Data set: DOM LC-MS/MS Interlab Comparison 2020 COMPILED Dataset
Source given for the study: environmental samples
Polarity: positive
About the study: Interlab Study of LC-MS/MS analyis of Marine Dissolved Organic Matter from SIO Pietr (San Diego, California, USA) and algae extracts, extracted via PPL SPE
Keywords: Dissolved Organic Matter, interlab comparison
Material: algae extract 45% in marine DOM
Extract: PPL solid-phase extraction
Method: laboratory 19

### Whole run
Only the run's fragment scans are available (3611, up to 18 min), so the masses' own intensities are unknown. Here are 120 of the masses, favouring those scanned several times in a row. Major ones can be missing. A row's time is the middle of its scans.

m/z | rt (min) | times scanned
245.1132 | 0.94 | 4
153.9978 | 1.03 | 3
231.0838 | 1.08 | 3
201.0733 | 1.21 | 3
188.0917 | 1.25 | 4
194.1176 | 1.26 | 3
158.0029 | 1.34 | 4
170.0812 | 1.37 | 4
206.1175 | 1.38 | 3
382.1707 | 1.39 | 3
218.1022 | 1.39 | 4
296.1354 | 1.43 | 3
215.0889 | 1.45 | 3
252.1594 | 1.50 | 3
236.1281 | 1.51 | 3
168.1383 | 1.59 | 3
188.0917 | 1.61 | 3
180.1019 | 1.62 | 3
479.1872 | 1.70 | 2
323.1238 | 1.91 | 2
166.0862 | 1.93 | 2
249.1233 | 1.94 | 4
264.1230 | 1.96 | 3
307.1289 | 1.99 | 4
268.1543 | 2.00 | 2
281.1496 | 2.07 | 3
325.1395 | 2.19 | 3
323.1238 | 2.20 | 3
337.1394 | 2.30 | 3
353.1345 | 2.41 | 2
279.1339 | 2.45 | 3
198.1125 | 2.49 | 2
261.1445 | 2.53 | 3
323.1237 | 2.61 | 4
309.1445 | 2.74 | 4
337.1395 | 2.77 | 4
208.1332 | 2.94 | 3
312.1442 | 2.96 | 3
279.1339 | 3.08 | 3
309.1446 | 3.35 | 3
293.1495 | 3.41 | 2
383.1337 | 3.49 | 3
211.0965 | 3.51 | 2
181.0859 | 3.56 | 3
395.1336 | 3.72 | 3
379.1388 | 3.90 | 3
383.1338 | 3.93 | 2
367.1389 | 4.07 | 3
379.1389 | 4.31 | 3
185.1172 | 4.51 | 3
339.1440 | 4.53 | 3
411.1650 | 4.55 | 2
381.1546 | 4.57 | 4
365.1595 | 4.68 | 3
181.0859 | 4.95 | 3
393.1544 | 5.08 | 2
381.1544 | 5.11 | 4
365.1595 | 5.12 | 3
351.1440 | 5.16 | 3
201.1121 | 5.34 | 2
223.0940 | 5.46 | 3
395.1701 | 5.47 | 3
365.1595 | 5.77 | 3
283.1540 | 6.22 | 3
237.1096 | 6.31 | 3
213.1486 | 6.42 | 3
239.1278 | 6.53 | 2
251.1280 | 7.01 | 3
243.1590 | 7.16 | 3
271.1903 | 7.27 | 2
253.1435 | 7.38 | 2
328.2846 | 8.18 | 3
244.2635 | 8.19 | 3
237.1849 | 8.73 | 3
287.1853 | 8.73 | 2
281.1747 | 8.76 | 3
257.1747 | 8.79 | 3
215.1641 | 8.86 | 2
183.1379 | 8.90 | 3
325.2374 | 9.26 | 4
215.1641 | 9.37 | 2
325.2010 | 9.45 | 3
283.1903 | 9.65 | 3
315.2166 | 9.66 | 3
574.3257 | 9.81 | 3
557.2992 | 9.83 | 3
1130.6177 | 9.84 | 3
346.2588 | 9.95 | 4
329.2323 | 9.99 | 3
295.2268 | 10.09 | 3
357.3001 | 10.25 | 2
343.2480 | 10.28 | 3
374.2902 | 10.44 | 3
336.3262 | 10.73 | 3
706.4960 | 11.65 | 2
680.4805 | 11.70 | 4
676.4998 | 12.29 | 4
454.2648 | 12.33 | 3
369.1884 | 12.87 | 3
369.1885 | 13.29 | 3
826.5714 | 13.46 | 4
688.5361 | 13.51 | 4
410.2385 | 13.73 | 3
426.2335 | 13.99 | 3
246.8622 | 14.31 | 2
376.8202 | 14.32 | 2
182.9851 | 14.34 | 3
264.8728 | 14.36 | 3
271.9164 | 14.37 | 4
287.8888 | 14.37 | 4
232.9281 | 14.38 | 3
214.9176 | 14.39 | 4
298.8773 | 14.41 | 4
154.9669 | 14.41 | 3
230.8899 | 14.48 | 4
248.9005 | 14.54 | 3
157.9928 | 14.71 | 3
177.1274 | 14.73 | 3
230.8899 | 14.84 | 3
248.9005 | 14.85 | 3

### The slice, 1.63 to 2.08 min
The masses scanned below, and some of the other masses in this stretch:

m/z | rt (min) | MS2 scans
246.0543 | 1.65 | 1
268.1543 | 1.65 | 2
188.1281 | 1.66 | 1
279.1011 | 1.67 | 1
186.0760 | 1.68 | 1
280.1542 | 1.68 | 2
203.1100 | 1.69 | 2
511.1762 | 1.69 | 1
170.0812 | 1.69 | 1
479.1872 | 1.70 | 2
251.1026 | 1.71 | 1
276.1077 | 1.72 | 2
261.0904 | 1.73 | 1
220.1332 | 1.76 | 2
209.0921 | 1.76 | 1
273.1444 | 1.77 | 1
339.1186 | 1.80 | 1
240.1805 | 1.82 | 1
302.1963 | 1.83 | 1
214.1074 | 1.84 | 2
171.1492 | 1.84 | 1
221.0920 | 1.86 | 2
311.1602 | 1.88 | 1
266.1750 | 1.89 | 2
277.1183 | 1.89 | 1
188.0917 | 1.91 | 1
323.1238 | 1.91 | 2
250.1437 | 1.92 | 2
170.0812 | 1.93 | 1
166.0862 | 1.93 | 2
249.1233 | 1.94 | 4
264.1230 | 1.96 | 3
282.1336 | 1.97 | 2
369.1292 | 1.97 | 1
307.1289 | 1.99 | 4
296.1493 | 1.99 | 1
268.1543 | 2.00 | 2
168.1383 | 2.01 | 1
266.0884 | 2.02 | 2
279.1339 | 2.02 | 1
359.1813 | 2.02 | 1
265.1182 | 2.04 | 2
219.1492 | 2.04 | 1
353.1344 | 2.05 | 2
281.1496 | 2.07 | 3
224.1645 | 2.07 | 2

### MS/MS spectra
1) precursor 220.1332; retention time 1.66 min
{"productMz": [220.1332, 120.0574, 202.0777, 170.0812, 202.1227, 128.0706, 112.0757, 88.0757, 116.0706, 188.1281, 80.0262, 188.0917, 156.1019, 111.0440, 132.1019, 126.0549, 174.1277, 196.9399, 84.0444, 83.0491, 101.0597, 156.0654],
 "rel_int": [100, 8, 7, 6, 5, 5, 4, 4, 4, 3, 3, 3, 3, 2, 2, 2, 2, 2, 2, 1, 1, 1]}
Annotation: Likely formula C13H17NO2 ([M+H]+, ion C13H18NO2+). (p = 0.75).
Peak assignments: m/z 80.0262 C5H4O+• | m/z 83.0491 C5H7O+ | m/z 84.0444 C4H6NO+ | m/z 88.0757 C4H10NO+ | m/z 101.0597 C5H9O2+ | m/z 111.0440 C6H7O2+ | m/z 112.0757 C6H10NO+ | m/z 116.0706 C5H10NO2+ | m/z 120.0574 C8H8O+• | m/z 126.0549 C6H8NO2+ | m/z 128.0706 C6H10NO2+ | m/z 132.1019 C6H14NO2+ | m/z 156.1019 C8H14NO2+ | m/z 174.1277 C12H16N+ | m/z 202.1227 C13H16NO+ | m/z 220.1332 C13H18NO2+ precursor

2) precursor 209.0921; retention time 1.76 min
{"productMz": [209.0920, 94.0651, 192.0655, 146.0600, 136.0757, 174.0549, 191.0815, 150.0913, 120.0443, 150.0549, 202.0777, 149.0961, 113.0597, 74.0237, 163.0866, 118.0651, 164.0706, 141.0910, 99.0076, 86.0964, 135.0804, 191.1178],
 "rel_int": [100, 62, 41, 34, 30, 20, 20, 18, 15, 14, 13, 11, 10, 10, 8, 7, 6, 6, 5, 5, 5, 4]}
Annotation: Formula C10H12N2O3, ion [M+H]+. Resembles Kynurenine (Nc1ccccc1C(=O)CC(N)C(=O)O) but not peak for peak; possibly an isomer.
Peak assignments: m/z 74.0237 C2H4NO2+ | m/z 94.0651 C6H8N+ | m/z 99.0076 C4H3O3+ | m/z 118.0651 C8H8N+ | m/z 120.0443 C7H6NO+ | m/z 136.0757 C8H10NO+ | m/z 146.0600 C9H8NO+ | m/z 150.0549 C8H8NO2+ | m/z 163.0866 C9H11N2O+ | m/z 164.0706 C9H10NO2+ | m/z 174.0549 C10H8NO2+ | m/z 192.0655 C10H10NO3+ | m/z 209.0920 C10H13N2O3+ precursor

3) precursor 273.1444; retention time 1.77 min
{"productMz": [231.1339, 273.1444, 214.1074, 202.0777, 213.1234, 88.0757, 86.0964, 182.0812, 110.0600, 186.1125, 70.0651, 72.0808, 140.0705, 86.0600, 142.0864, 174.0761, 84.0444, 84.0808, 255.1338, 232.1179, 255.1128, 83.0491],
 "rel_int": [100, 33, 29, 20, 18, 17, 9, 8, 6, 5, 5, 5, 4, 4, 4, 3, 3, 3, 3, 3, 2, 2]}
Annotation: Ion formula C12H21N2O5+; adduct and structure open. (p = 0.99).
Peak assignments: m/z 70.0651 C4H8N+ | m/z 72.0808 C4H10N+ | m/z 86.0600 C4H8NO+ | m/z 86.0964 C5H12N+ | m/z 88.0757 C4H10NO+ | m/z 110.0600 C6H8NO+ | m/z 140.0705 C7H10NO2+ | m/z 182.0812 C9H12NO3+ | m/z 186.1125 C9H16NO3+ | m/z 213.1234 C10H17N2O3+ | m/z 214.1074 C10H16NO4+ | m/z 231.1339 C10H19N2O4+ | m/z 273.1444 C12H21N2O5+ precursor

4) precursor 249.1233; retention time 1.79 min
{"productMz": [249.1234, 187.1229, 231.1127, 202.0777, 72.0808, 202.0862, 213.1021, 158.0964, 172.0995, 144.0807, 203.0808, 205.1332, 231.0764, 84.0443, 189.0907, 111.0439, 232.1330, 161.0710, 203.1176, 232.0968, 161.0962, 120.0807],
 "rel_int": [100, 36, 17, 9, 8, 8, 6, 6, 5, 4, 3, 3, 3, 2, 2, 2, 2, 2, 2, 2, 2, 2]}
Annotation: Likely formula C13H16N2O3 ([M+H]+, ion C13H17N2O3+). (p = 0.87).
Peak assignments: m/z 72.0808 C4H10N+ | m/z 84.0443 C4H6NO+ | m/z 111.0439 C6H7O2+ | m/z 120.0807 C8H10N+ | m/z 144.0807 C10H10N+ | m/z 158.0964 C11H12N+ | m/z 161.0710 C9H9N2O+ | m/z 161.0962 C11H13O+ | m/z 172.0995 C11H12N2+• | m/z 187.1229 C12H15N2+ | m/z 189.0907 C12H13O2+ | m/z 203.1176 C12H15N2O+ | m/z 205.1332 C12H17N2O+ | m/z 213.1021 C13H13N2O+ | m/z 231.1127 C13H15N2O2+ | m/z 232.0968 C13H14NO3+ | m/z 249.1234 C13H17N2O3+ precursor

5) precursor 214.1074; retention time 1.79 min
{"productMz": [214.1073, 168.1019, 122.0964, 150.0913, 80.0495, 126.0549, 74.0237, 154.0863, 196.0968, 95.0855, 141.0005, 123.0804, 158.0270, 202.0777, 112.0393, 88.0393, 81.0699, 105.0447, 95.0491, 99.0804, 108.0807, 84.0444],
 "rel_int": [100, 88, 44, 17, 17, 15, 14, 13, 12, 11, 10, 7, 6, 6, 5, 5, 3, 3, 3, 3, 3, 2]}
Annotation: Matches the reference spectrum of kainic acid. Formula C10H15NO4, ion [M+H]+, structure C=C(C)C1CNC(C(=O)O)C1CC(=O)O.
Peak assignments: m/z 74.0237 C2H4NO2+ | m/z 80.0495 C5H6N+ | m/z 81.0699 C6H9+ | m/z 84.0444 C4H6NO+ | m/z 88.0393 C3H6NO2+ | m/z 95.0855 C7H11+ | m/z 99.0804 C6H11O+ | m/z 108.0807 C7H10N+ | m/z 112.0393 C5H6NO2+ | m/z 122.0964 C8H12N+ | m/z 126.0549 C6H8NO2+ | m/z 150.0913 C9H12NO+ | m/z 154.0863 C8H12NO2+ from *C1C(C(=C)C)CNC1C(=O)O | m/z 168.1019 C9H14NO2+ | m/z 196.0968 C10H14NO3+ | m/z 214.1073 C10H16NO4+ precursor

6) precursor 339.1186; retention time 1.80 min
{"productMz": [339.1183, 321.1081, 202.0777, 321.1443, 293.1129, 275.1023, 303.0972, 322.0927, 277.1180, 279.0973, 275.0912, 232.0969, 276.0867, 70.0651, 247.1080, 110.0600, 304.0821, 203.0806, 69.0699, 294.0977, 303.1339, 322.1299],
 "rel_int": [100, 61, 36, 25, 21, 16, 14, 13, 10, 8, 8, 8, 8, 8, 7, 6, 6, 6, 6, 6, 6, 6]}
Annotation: Likely formula C15H18N2O7 ([M+H]+, ion C15H19N2O7+). (p = 0.84).
Peak assignments: m/z 69.0699 C5H9+ | m/z 70.0651 C4H8N+ | m/z 110.0600 C6H8NO+ | m/z 232.0969 C13H14NO3+ | m/z 247.1080 C13H15N2O3+ | m/z 275.1023 C14H15N2O4+ | m/z 276.0867 C14H14NO5+ | m/z 277.1180 C14H17N2O4+ | m/z 279.0973 C13H15N2O5+ | m/z 293.1129 C14H17N2O5+ | m/z 294.0977 C14H16NO6+ | m/z 303.0972 C15H15N2O5+ | m/z 304.0821 C15H14NO6+ | m/z 321.1081 C15H17N2O6+ | m/z 322.0927 C15H16NO7+ | m/z 339.1183 C15H19N2O7+ precursor

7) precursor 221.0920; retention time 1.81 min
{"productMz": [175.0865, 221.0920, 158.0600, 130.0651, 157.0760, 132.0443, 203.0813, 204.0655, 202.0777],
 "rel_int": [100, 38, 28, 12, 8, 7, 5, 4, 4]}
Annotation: Likely formula C11H12N2O3 ([M+H]+, ion C11H13N2O3+). (p = 0.97). Class: Indoles and derivatives.
Peak assignments: m/z 130.0651 C9H8N+ | m/z 132.0443 C8H6NO+ | m/z 157.0760 C10H9N2+ | m/z 158.0600 C10H8NO+ | m/z 175.0865 C10H11N2O+ | m/z 203.0813 C11H11N2O2+ | m/z 204.0655 C11H10NO3+ | m/z 221.0920 C11H13N2O3+ precursor
Candidates for C11H12N2O3 [M+H]+, with the chance of each: 0.52 Oxindolylalanine, NC(CC1C(=O)Nc2ccccc21)C(=O)O | 0.04 O=C(O)C1CC2c3ccccc3NOC2N1 | 0.04 2-(3-amino-2-oxo-3,4-dihydro-1H-quinolin-4-yl)acetic acid, NC1C(=O)Nc2ccccc2C1CC(=O)O | 0.03 O=C(O)C1CC2(O)c3ccccc3NC2N1 | 0.37 not listed

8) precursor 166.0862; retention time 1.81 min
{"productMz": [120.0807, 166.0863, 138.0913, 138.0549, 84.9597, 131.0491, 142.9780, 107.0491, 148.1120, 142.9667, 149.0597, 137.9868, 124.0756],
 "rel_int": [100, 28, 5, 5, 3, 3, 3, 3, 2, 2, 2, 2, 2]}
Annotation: Ion formula C9H12NO2+; adduct and structure open. (p = 1.00).
Peak assignments: m/z 120.0807 C8H10N+ | m/z 138.0549 C7H8NO2+ | m/z 138.0913 C8H12NO+ | m/z 166.0863 C9H12NO2+ precursor

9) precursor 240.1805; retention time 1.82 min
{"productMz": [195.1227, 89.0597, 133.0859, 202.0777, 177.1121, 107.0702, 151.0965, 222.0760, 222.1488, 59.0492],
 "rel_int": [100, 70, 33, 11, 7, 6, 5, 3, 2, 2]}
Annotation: [M+NH4]+ of C10H22O5, probably 3,6,9,12-Tetraoxatetradecan-1-ol, CCOCCOCCOCCOCCO. (p = 0.72).
Peak assignments: m/z 89.0597 C4H9O2+ | m/z 107.0702 C4H11O3+ from *OCCOCCO | m/z 151.0965 C6H15O4+ from *OCCOCCOCCO | m/z 177.1121 C8H17O4+ | m/z 195.1227 C8H19O5+
Candidates for C10H22O5 [M+NH4]+, with the chance of each: 0.72 3,6,9,12-Tetraoxatetradecan-1-ol, CCOCCOCCOCCOCCO | 0.28 not listed

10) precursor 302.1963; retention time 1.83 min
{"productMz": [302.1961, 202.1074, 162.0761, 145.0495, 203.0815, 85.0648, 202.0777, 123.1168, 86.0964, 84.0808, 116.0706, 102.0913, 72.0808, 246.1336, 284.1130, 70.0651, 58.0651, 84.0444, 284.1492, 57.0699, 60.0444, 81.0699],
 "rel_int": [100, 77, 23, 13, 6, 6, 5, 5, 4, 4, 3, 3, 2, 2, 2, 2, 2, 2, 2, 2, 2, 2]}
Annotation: Likely formula C15H27NO5 ([M+H]+, ion C15H28NO5+). (p = 0.96).
Peak assignments: m/z 84.0808 C5H10N+ | m/z 85.0648 C5H9O+ | m/z 86.0964 C5H12N+ | m/z 145.0495 C6H9O4+ | m/z 162.0761 C6H12NO4+ | m/z 202.1074 C9H16NO4+ | m/z 302.1961 C15H28NO5+ precursor
Candidates for C15H27NO5 [M+H]+, with the chance of each: 0.51 CC1(C)CC(O)CC(C)(C)N1CCOC(=O)CCC(=O)O | 0.49 not listed

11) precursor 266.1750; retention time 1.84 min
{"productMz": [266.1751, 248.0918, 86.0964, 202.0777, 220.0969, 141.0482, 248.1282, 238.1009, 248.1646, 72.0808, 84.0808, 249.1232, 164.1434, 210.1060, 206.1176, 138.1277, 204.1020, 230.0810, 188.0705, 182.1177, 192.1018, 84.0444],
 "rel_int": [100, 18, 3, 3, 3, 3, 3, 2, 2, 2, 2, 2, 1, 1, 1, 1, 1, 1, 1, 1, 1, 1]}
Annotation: Best ion formula, uncertain: C15H24NO3+. A better scan would help confirm this.

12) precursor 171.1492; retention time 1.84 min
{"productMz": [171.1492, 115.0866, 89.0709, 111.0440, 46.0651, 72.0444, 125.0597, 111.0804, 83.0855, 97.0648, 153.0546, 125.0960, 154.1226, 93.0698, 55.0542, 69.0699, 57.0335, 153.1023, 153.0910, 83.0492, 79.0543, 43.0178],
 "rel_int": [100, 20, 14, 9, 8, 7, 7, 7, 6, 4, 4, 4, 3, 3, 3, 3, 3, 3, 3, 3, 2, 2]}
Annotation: Likely formula C9H18N2O ([M+H]+, ion C9H19N2O+). (p = 0.88).
Peak assignments: m/z 43.0178 C2H3O+ | m/z 46.0651 C2H8N+ | m/z 55.0542 C4H7+ | m/z 57.0335 C3H5O+ | m/z 69.0699 C5H9+ | m/z 72.0444 C3H6NO+ | m/z 79.0543 C6H7+ | m/z 83.0492 C5H7O+ | m/z 83.0855 C6H11+ | m/z 89.0709 C3H9N2O+ | m/z 93.0698 C7H9+ | m/z 97.0648 C6H9O+ | m/z 111.0804 C7H11O+ | m/z 115.0866 C5H11N2O+ | m/z 125.0960 C8H13O+ | m/z 154.1226 C9H16NO+ | m/z 171.1492 C9H19N2O+ precursor
Candidates for C9H18N2O [M+H]+, with the chance of each: 0.20 3-Cyclohexyl-1,1-dimethylurea, CN(C)C(=O)NC1CCCCC1 | 0.03 N,N,4,4,6-pentamethyl-5,6-dihydro-1,3-oxazin-2-amine, CC1CC(C)(C)N=C(N(C)C)O1 | 0.77 not listed

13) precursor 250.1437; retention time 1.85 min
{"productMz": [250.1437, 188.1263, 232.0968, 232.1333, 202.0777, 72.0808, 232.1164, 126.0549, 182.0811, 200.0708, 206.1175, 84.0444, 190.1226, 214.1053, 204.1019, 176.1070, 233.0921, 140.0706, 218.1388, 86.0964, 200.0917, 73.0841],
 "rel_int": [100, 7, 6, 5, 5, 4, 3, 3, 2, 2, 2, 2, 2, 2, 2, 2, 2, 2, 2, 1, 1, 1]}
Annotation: Best ion formula, uncertain: C14H20NO3+. (p = 0.63).
Peak assignments: m/z 72.0808 C4H10N+ | m/z 84.0444 C4H6NO+ | m/z 86.0964 C5H12N+ | m/z 126.0549 C6H8NO2+ | m/z 140.0706 C7H10NO2+ | m/z 176.1070 C11H14NO+ | m/z 182.0811 C9H12NO3+ | m/z 190.1226 C12H16NO+ | m/z 204.1019 C12H14NO2+ | m/z 206.1175 C12H16NO2+ | m/z 232.1333 C14H18NO2+ | m/z 250.1437 C14H20NO3+ precursor

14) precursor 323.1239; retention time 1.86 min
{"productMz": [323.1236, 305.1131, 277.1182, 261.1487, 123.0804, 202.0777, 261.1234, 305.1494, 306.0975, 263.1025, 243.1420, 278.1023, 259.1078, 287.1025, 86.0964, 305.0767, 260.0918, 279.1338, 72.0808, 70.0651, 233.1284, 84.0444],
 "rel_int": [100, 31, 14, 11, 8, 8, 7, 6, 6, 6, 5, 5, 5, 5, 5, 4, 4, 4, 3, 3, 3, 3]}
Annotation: Ion formula C15H19N2O6+; adduct and structure open. (p = 0.99).
Peak assignments: m/z 70.0651 C4H8N+ | m/z 72.0808 C4H10N+ | m/z 84.0444 C4H6NO+ | m/z 86.0964 C5H12N+ | m/z 233.1284 C13H17N2O2+ | m/z 259.1078 C14H15N2O3+ | m/z 260.0918 C14H14NO4+ | m/z 261.1234 C14H17N2O3+ | m/z 263.1025 C13H15N2O4+ | m/z 277.1182 C14H17N2O4+ | m/z 278.1023 C14H16NO5+ | m/z 279.1338 C14H19N2O4+ | m/z 287.1025 C15H15N2O4+ | m/z 305.1131 C15H17N2O5+ | m/z 306.0975 C15H16NO6+ | m/z 323.1236 C15H19N2O6+ precursor

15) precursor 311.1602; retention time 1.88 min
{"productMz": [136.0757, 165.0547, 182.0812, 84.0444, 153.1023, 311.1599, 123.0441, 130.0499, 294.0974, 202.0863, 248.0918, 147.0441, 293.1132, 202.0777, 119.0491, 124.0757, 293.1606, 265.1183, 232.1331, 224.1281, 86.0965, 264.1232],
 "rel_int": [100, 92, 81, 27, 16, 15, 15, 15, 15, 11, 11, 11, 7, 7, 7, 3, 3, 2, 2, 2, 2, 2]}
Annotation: Ion formula C15H23N2O5+; adduct and structure open. (p = 0.99).
Peak assignments: m/z 84.0444 C4H6NO+ | m/z 119.0491 C8H7O+ | m/z 123.0441 C7H7O2+ | m/z 130.0499 C5H8NO3+ | m/z 136.0757 C8H10NO+ | m/z 147.0441 C9H7O2+ | m/z 153.1023 C8H13N2O+ | m/z 165.0547 C9H9O3+ | m/z 182.0812 C9H12NO3+ | m/z 248.0918 C13H14NO4+ | m/z 311.1599 C15H23N2O5+ precursor

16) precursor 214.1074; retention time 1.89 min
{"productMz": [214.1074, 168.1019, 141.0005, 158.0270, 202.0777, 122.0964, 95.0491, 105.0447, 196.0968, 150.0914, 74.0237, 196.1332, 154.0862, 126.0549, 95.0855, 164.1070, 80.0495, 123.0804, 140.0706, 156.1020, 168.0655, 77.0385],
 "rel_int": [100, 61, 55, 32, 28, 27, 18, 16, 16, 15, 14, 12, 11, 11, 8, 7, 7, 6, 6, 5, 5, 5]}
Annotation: Tentatively kainic acid, C=C(C)C1CNC(C(=O)O)C1CC(=O)O or a related isomer (C10H15NO4, [M+H]+). (p = 0.68).
Peak assignments: m/z 74.0237 C2H4NO2+ | m/z 77.0385 C6H5+ | m/z 80.0495 C5H6N+ | m/z 95.0491 C6H7O+ | m/z 95.0855 C7H11+ | m/z 122.0964 C8H12N+ | m/z 126.0549 C6H8NO2+ | m/z 140.0706 C7H10NO2+ | m/z 150.0914 C9H12NO+ | m/z 154.0862 C8H12NO2+ | m/z 156.1020 C8H14NO2+ | m/z 168.0655 C8H10NO3+ | m/z 168.1019 C9H14NO2+ | m/z 196.0968 C10H14NO3+ | m/z 214.1074 C10H16NO4+ precursor
Candidates for C10H15NO4 [M+H]+, with the chance of each: 0.30 kainic acid, C=C(C)C1CNC(C(=O)O)C1CC(=O)O | 0.07 CC1(C)OC(=O)CC2C(C(=O)O)NCC21 | 0.63 not listed

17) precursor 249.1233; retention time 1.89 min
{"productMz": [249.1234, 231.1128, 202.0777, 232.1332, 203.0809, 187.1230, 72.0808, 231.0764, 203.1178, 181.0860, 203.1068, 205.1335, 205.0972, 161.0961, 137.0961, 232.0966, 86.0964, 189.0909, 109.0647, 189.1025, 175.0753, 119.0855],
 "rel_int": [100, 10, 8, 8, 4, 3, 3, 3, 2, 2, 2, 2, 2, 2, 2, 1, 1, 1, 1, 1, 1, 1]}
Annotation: Best ion formula, uncertain: C13H17N2O3+. (p = 0.84).
Peak assignments: m/z 72.0808 C4H10N+ | m/z 86.0964 C5H12N+ | m/z 109.0647 C7H9O+ | m/z 119.0855 C9H11+ | m/z 161.0961 C11H13O+ | m/z 175.0753 C11H11O2+ | m/z 181.0860 C10H13O3+ | m/z 187.1230 C12H15N2+ | m/z 189.0909 C12H13O2+ | m/z 189.1025 C11H13N2O+ | m/z 203.1178 C12H15N2O+ | m/z 205.0972 C11H13N2O2+ | m/z 205.1335 C12H17N2O+ | m/z 231.1128 C13H15N2O2+ | m/z 232.0966 C13H14NO3+ | m/z 249.1234 C13H17N2O3+ precursor

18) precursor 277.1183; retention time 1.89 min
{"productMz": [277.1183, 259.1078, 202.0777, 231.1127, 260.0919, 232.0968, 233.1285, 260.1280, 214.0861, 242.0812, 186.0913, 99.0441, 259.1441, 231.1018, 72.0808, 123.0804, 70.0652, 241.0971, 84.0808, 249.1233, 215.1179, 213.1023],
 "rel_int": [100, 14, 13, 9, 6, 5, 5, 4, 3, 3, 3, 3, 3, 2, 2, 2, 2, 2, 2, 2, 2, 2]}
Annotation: Ion formula C14H17N2O4+; adduct and structure open. (p = 1.00).
Peak assignments: m/z 70.0652 C4H8N+ | m/z 72.0808 C4H10N+ | m/z 84.0808 C5H10N+ | m/z 99.0441 C5H7O2+ | m/z 186.0913 C12H12NO+ | m/z 213.1023 C13H13N2O+ | m/z 214.0861 C13H12NO2+ | m/z 215.1179 C13H15N2O+ | m/z 231.1127 C13H15N2O2+ | m/z 232.0968 C13H14NO3+ | m/z 233.1285 C13H17N2O2+ | m/z 241.0971 C14H13N2O2+ | m/z 242.0812 C14H12NO3+ | m/z 249.1233 C13H17N2O3+ | m/z 259.1078 C14H15N2O3+ | m/z 260.0919 C14H14NO4+ | m/z 277.1183 C14H17N2O4+ precursor
Candidates for C14H18N2O5 [M+H-H2O]+, with the chance of each: 0.12 Glutamylphenylalanine, NC(CCC(=O)NC(Cc1ccccc1)C(=O)O)C(=O)O | 0.04 4,7-diamino-8-(4-hydroxyphenyl)-5,6-dioxooctanoic acid, NC(CCC(=O)O)C(=O)C(=O)C(N)Cc1ccc(O)cc1 | 0.84 not listed

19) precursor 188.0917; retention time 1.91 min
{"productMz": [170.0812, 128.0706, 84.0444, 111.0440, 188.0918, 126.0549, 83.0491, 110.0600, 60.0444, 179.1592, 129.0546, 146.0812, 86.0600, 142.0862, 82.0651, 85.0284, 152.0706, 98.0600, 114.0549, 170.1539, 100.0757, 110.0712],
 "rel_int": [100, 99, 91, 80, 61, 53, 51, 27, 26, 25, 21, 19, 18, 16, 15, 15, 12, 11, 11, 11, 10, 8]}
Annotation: Ion formula C8H14NO4+; adduct and structure open. (p = 1.00).
Peak assignments: m/z 60.0444 C2H6NO+ | m/z 82.0651 C5H8N+ | m/z 83.0491 C5H7O+ | m/z 84.0444 C4H6NO+ | m/z 85.0284 C4H5O2+ | m/z 86.0600 C4H8NO+ | m/z 98.0600 C5H8NO+ | m/z 100.0757 C5H10NO+ | m/z 110.0600 C6H8NO+ | m/z 111.0440 C6H7O2+ | m/z 114.0549 C5H8NO2+ | m/z 126.0549 C6H8NO2+ | m/z 128.0706 C6H10NO2+ | m/z 129.0546 C6H9O3+ | m/z 142.0862 C7H12NO2+ | m/z 146.0812 C6H12NO3+ | m/z 152.0706 C8H10NO2+ | m/z 170.0812 C8H12NO3+ | m/z 188.0918 C8H14NO4+ precursor

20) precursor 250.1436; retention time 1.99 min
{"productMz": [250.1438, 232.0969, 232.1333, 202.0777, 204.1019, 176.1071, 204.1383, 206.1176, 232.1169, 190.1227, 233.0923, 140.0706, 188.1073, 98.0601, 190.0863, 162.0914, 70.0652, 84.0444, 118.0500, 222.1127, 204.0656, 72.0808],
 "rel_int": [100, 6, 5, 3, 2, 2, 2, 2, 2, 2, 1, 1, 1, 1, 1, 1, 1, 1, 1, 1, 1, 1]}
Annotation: Ion formula C14H20NO3+; adduct and structure open. (p = 1.00).
Peak assignments: m/z 70.0652 C4H8N+ | m/z 72.0808 C4H10N+ | m/z 84.0444 C4H6NO+ | m/z 98.0601 C5H8NO+ | m/z 118.0500 C4H8NO3+ | m/z 140.0706 C7H10NO2+ | m/z 162.0914 C10H12NO+ | m/z 176.1071 C11H14NO+ | m/z 188.1073 C12H14NO+ | m/z 190.0863 C11H12NO2+ | m/z 190.1227 C12H16NO+ | m/z 204.1019 C12H14NO2+ | m/z 204.1383 C13H18NO+ | m/z 206.1176 C12H16NO2+ | m/z 222.1127 C12H16NO3+ | m/z 232.1333 C14H18NO2+ | m/z 250.1438 C14H20NO3+ precursor

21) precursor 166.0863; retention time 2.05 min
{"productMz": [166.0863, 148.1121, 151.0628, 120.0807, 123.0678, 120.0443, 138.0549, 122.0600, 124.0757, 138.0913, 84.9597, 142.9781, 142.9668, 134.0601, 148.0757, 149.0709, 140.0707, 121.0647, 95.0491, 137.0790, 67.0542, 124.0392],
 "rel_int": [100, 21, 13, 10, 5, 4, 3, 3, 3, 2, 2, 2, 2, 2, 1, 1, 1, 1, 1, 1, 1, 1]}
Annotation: Ion formula C9H12NO2+; adduct and structure open. (p = 1.00).
Peak assignments: m/z 67.0542 C5H7+ | m/z 95.0491 C6H7O+ | m/z 120.0443 C7H6NO+ | m/z 120.0807 C8H10N+ | m/z 121.0647 C8H9O+ | m/z 122.0600 C7H8NO+ | m/z 124.0392 C6H6NO2+ | m/z 124.0757 C7H10NO+ | m/z 134.0601 C8H8NO+ | m/z 138.0549 C7H8NO2+ | m/z 138.0913 C8H12NO+ | m/z 140.0707 C7H10NO2+ | m/z 148.0757 C9H10NO+ | m/z 151.0628 C8H9NO2+• | m/z 166.0863 C9H12NO2+ precursor

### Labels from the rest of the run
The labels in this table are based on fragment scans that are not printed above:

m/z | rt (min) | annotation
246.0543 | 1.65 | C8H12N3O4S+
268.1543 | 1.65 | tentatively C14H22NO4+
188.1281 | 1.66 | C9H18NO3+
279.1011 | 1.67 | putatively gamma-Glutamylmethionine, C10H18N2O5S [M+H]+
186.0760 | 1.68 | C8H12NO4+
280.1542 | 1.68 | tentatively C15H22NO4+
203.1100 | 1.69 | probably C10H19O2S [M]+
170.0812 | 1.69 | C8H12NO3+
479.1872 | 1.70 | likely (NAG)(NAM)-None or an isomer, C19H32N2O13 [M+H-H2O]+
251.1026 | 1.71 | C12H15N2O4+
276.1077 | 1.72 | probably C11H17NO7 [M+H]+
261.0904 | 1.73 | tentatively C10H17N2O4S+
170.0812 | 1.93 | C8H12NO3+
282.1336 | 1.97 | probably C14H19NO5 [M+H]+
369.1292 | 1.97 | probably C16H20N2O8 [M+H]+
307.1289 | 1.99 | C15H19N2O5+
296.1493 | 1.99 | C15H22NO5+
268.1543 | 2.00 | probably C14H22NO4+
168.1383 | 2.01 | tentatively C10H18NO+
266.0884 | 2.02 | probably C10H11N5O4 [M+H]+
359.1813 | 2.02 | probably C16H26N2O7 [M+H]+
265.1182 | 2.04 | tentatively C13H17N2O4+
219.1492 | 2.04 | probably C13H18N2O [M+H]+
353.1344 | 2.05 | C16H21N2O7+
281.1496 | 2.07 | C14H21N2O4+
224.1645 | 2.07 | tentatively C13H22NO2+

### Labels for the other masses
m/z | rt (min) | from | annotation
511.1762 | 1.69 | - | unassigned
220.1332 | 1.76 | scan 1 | probably C13H17NO2 [M+H]+
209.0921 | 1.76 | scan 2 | tentatively Kynurenine or an isomer, C10H12N2O3 [M+H]+
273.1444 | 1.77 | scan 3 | C12H21N2O5+
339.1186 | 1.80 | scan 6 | probably C15H18N2O7 [M+H]+
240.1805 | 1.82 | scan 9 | likely 3,6,9,12-Tetraoxatetradecan-1-ol, C10H22O5 [M+NH4]+, usually a lab contaminant
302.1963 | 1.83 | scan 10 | probably C15H27NO5 [M+H]+
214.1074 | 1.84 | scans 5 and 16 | putatively kainic acid, C10H15NO4 [M+H]+
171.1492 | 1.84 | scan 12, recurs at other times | probably C9H18N2O [M+H]+ (perhaps background, or a peak's tail)
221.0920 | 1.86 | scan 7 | probably C11H12N2O3 [M+H]+
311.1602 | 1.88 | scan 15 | C15H23N2O5+
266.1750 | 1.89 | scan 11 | tentatively C15H24NO3+
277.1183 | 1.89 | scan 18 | C14H17N2O4+
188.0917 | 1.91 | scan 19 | C8H14NO4+
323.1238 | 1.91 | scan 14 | C15H19N2O6+
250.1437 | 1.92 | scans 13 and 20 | tentatively C14H20NO3+
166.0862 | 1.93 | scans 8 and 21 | C9H12NO2+
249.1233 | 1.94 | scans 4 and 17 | probably C13H16N2O3 [M+H]+
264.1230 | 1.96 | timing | probably [M+H-H2O]+ of the molecule that gives 282.1336 (C14H19NO5)
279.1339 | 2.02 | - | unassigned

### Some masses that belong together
- At 1.97 min, 2 masses probably come from one molecule, C14H19NO5: 282.1336 [M+H]+ and 264.1230 [M+H-H2O]+.